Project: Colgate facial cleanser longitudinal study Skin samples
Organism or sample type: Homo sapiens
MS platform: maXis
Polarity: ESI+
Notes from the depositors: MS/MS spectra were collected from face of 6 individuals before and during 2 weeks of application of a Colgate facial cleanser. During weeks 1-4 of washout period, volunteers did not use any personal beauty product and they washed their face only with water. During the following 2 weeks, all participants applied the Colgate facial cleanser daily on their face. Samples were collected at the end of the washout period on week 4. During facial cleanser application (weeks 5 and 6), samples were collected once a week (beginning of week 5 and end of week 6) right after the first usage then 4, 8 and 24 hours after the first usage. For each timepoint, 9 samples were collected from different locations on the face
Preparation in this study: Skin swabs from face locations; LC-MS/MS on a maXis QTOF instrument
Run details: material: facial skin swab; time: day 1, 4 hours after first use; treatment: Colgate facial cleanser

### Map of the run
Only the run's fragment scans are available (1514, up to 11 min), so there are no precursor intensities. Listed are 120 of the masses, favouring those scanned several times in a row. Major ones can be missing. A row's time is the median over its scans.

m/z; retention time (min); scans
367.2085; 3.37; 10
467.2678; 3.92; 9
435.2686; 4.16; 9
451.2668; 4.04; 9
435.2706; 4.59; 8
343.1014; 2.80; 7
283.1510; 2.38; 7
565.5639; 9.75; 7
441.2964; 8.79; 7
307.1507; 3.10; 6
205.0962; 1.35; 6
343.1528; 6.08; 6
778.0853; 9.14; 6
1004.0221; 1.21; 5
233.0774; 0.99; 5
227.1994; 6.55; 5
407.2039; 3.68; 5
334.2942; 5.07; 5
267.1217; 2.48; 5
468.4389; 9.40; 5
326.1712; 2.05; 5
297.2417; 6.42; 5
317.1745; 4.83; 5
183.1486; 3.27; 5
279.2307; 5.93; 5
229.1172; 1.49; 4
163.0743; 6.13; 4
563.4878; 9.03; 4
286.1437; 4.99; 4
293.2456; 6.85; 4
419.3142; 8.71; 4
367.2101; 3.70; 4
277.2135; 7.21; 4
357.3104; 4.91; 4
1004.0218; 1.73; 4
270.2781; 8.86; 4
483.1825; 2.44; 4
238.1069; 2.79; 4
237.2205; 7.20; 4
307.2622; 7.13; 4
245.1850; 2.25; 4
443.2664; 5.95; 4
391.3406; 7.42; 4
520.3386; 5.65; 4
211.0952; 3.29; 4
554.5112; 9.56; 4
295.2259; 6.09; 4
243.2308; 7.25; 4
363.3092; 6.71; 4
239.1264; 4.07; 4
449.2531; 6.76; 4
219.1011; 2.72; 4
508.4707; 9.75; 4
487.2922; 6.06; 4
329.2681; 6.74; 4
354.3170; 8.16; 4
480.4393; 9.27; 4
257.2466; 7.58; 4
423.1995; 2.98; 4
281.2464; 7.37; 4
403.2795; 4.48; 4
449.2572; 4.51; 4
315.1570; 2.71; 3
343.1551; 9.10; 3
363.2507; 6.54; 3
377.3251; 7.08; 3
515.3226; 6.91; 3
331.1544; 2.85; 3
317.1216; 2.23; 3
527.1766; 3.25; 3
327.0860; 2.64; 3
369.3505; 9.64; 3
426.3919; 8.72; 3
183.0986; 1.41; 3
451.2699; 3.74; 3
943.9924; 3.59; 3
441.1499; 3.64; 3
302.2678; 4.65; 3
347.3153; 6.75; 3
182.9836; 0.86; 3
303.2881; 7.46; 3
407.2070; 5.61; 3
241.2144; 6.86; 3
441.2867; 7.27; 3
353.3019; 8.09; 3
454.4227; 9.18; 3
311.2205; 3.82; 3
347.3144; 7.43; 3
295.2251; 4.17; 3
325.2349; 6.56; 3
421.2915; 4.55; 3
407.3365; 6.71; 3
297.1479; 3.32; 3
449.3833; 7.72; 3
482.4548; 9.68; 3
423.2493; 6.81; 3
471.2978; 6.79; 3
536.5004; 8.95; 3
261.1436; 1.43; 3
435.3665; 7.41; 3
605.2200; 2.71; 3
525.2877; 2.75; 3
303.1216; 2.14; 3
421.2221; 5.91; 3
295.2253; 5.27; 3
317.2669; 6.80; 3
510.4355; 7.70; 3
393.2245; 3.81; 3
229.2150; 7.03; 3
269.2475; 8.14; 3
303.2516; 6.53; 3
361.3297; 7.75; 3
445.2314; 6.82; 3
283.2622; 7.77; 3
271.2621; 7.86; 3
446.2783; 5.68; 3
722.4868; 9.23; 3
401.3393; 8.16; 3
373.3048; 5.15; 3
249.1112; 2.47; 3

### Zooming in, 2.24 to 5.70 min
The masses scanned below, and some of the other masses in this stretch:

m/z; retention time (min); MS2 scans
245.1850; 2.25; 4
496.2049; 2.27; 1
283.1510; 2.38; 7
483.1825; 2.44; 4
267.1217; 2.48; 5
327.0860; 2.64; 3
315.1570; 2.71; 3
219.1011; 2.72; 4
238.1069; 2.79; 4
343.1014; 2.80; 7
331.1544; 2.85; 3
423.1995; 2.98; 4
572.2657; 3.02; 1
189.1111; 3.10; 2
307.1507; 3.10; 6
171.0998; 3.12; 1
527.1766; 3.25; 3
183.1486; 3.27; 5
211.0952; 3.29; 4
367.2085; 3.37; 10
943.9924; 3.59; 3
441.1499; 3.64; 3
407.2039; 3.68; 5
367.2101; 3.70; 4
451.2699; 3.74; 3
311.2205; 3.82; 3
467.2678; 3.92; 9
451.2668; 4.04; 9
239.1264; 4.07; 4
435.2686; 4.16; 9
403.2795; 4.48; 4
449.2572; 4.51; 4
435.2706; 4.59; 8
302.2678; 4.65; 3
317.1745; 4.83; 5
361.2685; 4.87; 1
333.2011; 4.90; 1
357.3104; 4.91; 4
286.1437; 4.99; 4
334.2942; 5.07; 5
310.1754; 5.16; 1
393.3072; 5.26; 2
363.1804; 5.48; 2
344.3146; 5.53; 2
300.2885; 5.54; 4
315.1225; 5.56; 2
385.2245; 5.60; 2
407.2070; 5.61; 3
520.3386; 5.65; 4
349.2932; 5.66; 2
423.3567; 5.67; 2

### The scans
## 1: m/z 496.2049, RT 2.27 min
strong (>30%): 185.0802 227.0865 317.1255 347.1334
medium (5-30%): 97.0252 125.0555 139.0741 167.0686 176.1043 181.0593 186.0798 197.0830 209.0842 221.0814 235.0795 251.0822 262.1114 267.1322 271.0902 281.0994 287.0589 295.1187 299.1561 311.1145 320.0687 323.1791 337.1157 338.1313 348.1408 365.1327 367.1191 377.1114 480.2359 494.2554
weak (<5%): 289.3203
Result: Tentative composition C20H34NO13+. Estimated probability 0.58.
Assigned peaks: 347.1334 = C15H23O9+; 287.0589 = C8H15O11+; 235.0795 = C9H15O7+; 227.0865 = C18H11+; 221.0814 = C12H13O4+; 185.0802 = C9H13O4+; 167.0686 = C9H11O3+; 139.0741 = C8H11O2+

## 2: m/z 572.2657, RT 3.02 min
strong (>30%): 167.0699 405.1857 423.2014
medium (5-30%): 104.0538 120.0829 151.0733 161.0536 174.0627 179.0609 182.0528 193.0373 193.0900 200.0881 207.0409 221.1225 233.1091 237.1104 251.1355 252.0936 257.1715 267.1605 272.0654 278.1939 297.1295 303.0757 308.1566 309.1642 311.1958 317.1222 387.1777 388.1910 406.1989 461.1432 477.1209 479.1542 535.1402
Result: Ion formula C27H42NO12+; adduct and structure open. This scan alone may not settle the call. Estimated probability 0.96.
Assigned peaks: 423.2014 = C22H31O8+; 406.1989 = C25H28NO4+; 317.1222 = C14H21O8+; 309.1642 = C24H21+; 278.1939 = C13H28NO5+; 267.1605 = C15H23O4+; 237.1104 = C13H17O4+; 167.0699 = C9H11O3+

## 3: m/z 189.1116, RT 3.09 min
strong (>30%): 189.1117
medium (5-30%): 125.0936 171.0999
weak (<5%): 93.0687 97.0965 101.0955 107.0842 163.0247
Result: [M+H]+ of C9H16O4; best candidate, uncertain: Azelaic acid, O=C(O)CCCCCCCC(=O)O. Estimated probability 0.67. Class: Fatty Acyls.
Assigned peaks: 189.1117 = precursor; 171.0999 = C9H15O3+ (H2O lost); 107.0842 = C8H11+; 101.0955 = C6H13O+ (C3H4O3 lost); 93.0687 = C7H9+
Candidates for C9H16O4 [M+H]+, with the chance of each: Azelaic acid, O=C(O)CCCCCCCC(=O)O 67%; something else 33%

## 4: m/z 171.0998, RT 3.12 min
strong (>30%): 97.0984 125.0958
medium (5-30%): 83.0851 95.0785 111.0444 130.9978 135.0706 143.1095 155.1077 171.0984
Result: Comes out with scan 3, and the two masses fit one molecule, C9H16O4, as [M+H]+ there and [M+H-H2O]+ here. The ion is then C9H15O3+.

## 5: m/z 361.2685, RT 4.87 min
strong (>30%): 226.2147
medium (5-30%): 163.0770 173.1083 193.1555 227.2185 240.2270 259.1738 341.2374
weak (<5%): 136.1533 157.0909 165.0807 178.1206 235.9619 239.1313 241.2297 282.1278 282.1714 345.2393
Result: Tentative formulas, best first: C18H37N2O5+ 0.12.

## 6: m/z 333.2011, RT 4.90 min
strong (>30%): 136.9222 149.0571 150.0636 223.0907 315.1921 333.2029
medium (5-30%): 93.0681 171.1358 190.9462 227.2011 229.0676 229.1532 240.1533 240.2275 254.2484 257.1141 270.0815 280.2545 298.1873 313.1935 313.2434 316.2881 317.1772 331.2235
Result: Ion formula C18H30NaO4+; adduct and structure open. Another ion of the same compound would help confirm this. Some main peaks are unassigned, so the spectrum may be mixed.

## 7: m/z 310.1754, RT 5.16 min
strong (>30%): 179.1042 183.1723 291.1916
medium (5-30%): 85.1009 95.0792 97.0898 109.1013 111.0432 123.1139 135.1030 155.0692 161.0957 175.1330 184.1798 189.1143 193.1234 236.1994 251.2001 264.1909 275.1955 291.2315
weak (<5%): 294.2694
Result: Low-mass fragments fit 109.1013 C8H13+, 85.1009 C6H13+.

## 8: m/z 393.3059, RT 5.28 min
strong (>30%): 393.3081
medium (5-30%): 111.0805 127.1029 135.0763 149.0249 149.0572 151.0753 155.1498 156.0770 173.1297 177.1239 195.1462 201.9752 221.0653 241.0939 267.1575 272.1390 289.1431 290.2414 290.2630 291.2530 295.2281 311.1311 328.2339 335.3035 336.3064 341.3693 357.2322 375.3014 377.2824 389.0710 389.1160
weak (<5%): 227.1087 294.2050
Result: Tentative composition C21H42N2NaO3+. This scan alone may not settle the call.

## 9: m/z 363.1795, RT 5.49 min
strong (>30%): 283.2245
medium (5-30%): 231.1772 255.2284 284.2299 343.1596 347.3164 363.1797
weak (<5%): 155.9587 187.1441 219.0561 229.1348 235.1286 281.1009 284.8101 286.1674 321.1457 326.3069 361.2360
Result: Ion C15H32NaO6S+, likely [M+Na]+ of C15H32O6S; structure open. This scan alone may not settle the call. Estimated probability 0.79.
Assigned peaks: 363.1797 = precursor; 283.2245 = C15H32NaO3+ (SO3 lost); 231.1772 = C13H27OS+
Candidates for C15H32O6S [M+Na]+, with the chance of each: 2-(2-undecoxyethoxy)ethyl hydrogen sulfate, CCCCCCCCCCCOCCOCCOS(=O)(=O)O 18%; (3-dodecoxy-2-hydroxypropyl) hydrogen sulfate, CCCCCCCCCCCCOCC(O)COS(=O)(=O)O 9%; (2-dodecoxy-3-hydroxypropyl) hydrogen sulfate, CCCCCCCCCCCCOC(CO)COS(=O)(=O)O 3%; something else 70%

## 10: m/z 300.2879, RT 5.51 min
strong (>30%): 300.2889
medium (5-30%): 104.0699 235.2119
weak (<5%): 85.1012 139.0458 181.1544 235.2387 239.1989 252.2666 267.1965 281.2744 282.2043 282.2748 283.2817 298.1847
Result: Ion C18H38NO2+, likely [M+H]+ of C18H37NO2; structure open.

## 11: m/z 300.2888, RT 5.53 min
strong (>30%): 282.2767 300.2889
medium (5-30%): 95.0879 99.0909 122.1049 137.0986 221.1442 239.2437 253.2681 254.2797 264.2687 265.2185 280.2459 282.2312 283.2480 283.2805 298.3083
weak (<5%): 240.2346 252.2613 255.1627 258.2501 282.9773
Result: Ion C18H38NO2+, likely [M+H]+ of C18H37NO2; structure open. Estimated probability 0.80.
Assigned peaks: 300.2889 = precursor; 282.2767 = C18H36NO+ (H2O lost); 264.2687 = C18H34N+ (2 H2O lost)

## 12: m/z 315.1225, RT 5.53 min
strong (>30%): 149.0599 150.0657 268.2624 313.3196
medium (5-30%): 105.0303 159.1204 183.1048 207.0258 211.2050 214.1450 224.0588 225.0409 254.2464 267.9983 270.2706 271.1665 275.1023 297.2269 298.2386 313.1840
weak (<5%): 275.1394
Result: Likely Diethylene glycol dibenzoate, O=C(OCCOCCOC(=O)c1ccccc1)c1ccccc1 (C18H18O5, [M+H]+). Some main peaks are unassigned, so the spectrum may be mixed.

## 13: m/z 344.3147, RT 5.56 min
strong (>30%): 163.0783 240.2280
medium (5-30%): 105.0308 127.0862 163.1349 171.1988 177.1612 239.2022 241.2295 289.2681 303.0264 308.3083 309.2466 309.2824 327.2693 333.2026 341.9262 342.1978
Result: Ion formula C20H42NO3+; adduct and structure open. This scan alone may not settle the call. Some main peaks are unassigned, so the spectrum may be mixed.

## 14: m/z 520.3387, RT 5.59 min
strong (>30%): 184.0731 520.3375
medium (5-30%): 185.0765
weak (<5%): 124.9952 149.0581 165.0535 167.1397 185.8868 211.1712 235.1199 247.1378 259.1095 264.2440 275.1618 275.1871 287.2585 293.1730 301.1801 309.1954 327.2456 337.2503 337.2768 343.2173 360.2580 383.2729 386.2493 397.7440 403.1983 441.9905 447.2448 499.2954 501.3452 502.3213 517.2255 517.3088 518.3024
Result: Ion C26H51NO7P+, likely [M+H]+ of C26H50NO7P; structure open. Estimated probability 0.91. Class: Glycerophospholipids.
Assigned peaks: 520.3375 = precursor; 184.0731 = C5H15NO4P+

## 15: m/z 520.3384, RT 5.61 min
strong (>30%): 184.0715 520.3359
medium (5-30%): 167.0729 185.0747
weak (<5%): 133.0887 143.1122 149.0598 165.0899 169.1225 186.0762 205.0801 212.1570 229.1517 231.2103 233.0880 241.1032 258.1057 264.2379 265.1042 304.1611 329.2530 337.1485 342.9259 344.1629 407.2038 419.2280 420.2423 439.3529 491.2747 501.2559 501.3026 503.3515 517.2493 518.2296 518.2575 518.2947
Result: Tentatively the lipid LPC 18:2 (C26H50NO7P, [M+H]+). Estimated probability 0.60.
Assigned peaks: 520.3359 = precursor; 184.0715 = C5H15NO4P+; 149.0598 = C9H9O2+

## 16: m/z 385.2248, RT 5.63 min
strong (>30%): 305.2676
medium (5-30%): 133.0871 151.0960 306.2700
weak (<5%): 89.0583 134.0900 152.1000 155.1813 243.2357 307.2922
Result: Tentatively 2-[2-(2-undecoxyethoxy)ethoxy]ethyl hydrogen sulfate, CCCCCCCCCCCOCCOCCOCCOS(=O)(=O)O or a related isomer (C17H36O7S, [M+H]+). Estimated probability 0.62. Class: Organic sulfuric acids and derivatives.
Assigned peaks: 305.2676 = C17H37O4+ (SO3 lost); 151.0960 = C6H15O4+; 133.0871 = C6H13O3+

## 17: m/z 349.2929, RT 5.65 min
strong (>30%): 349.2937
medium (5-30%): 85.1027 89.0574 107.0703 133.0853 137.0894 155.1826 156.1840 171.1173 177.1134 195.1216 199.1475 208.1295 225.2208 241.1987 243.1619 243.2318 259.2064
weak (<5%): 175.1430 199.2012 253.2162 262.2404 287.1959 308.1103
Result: Ion formula C19H41O5+; adduct and structure open. This scan alone may not settle the call.

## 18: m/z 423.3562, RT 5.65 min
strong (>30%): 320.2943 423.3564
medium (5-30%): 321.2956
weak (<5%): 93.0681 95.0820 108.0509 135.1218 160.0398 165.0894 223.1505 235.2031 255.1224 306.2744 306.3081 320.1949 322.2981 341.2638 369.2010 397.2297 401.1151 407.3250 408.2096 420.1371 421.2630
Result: Tentative composition C25H47N2O3+. This scan alone may not settle the call. Estimated probability 0.74.
Assigned peaks: 423.3564 = precursor; 320.2943 = C21H38NO+
Candidates, with the chance of each: CCCCCCC(O)CC=CCCCCCCCC(=O)NCCC[N+](C)(C)CC(=O)[O-] as [M+H-H2O]+ 27%; CCCCCC=CCC=CCCCCCCCC(=O)NCCC[N+](C)(C)CC(=O)[O-] as [M+H]+ 6%; something else 67%

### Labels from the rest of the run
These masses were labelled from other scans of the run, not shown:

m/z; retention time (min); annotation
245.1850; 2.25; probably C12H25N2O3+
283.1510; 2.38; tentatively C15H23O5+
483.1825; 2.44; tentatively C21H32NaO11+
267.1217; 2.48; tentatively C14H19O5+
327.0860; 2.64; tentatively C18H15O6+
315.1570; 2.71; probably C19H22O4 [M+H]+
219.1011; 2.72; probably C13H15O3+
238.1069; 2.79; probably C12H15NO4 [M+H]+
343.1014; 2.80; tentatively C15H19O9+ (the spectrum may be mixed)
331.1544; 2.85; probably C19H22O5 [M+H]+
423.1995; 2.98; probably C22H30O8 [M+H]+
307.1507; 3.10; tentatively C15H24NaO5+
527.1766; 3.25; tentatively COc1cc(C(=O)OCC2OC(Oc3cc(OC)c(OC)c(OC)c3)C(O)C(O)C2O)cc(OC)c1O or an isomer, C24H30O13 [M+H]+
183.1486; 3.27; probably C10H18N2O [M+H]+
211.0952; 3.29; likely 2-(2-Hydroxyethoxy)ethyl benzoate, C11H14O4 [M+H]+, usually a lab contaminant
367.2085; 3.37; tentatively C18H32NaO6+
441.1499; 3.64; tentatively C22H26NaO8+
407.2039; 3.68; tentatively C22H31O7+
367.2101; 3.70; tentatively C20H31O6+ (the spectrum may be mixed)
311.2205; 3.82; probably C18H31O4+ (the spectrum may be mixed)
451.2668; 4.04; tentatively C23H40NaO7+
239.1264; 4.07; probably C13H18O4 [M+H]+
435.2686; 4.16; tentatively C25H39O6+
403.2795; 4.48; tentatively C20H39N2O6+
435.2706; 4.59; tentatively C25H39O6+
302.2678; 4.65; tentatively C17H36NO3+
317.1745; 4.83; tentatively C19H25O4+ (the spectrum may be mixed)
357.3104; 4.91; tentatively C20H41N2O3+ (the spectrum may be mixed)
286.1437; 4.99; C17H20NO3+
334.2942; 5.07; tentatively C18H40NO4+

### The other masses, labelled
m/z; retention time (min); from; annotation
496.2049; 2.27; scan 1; tentatively C20H34NO13+
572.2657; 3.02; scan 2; probably C27H42NO12+
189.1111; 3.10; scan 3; tentatively Azelaic acid, C9H16O4 [M+H]+
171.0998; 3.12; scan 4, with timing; probably [M+H-H2O]+ of the molecule that gives 189.1111 (tentatively Azelaic acid)
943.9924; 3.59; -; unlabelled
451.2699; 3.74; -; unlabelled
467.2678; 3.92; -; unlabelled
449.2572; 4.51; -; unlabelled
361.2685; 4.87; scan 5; unlabelled
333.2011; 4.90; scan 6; probably C18H30NaO4+ (the spectrum may be mixed)
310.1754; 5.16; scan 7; unlabelled
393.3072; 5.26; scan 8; tentatively C21H42N2NaO3+
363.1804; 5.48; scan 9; probably C15H32O6S [M+Na]+
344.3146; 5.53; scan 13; probably C20H42NO3+ (the spectrum may be mixed)
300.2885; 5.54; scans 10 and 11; probably C18H37NO2 [M+H]+
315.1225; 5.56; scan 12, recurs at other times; likely Diethylene glycol dibenzoate, C18H18O5 [M+H]+ (the spectrum may be mixed), usually a lab contaminant (perhaps background, or a peak's tail)
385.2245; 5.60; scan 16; tentatively 2-[2-(2-undecoxyethoxy)ethoxy]ethyl hydrogen sulfate or an isomer, C17H36O7S [M+H]+, usually a lab contaminant
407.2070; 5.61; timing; probably [M+Na]+ of the molecule that gives 385.2245 (C17H36O7S), usually a lab contaminant
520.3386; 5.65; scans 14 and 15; tentatively LPC 18:2, C26H50NO7P [M+H]+
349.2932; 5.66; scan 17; probably C19H41O5+
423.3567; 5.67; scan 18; tentatively C25H47N2O3+

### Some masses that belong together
- At 3.10 min, 2 masses probably come from one molecule, tentatively Azelaic acid (C9H16O4): 189.1111 [M+H]+ and 171.0998 [M+H-H2O]+.
- At 5.60 min, 2 masses probably come from one molecule, tentatively 2-[2-(2-undecoxyethoxy)ethoxy]ethyl hydrogen sulfate or an isomer (C17H36O7S), usually a lab contaminant: 385.2245 [M+H]+ and 407.2070 [M+Na]+.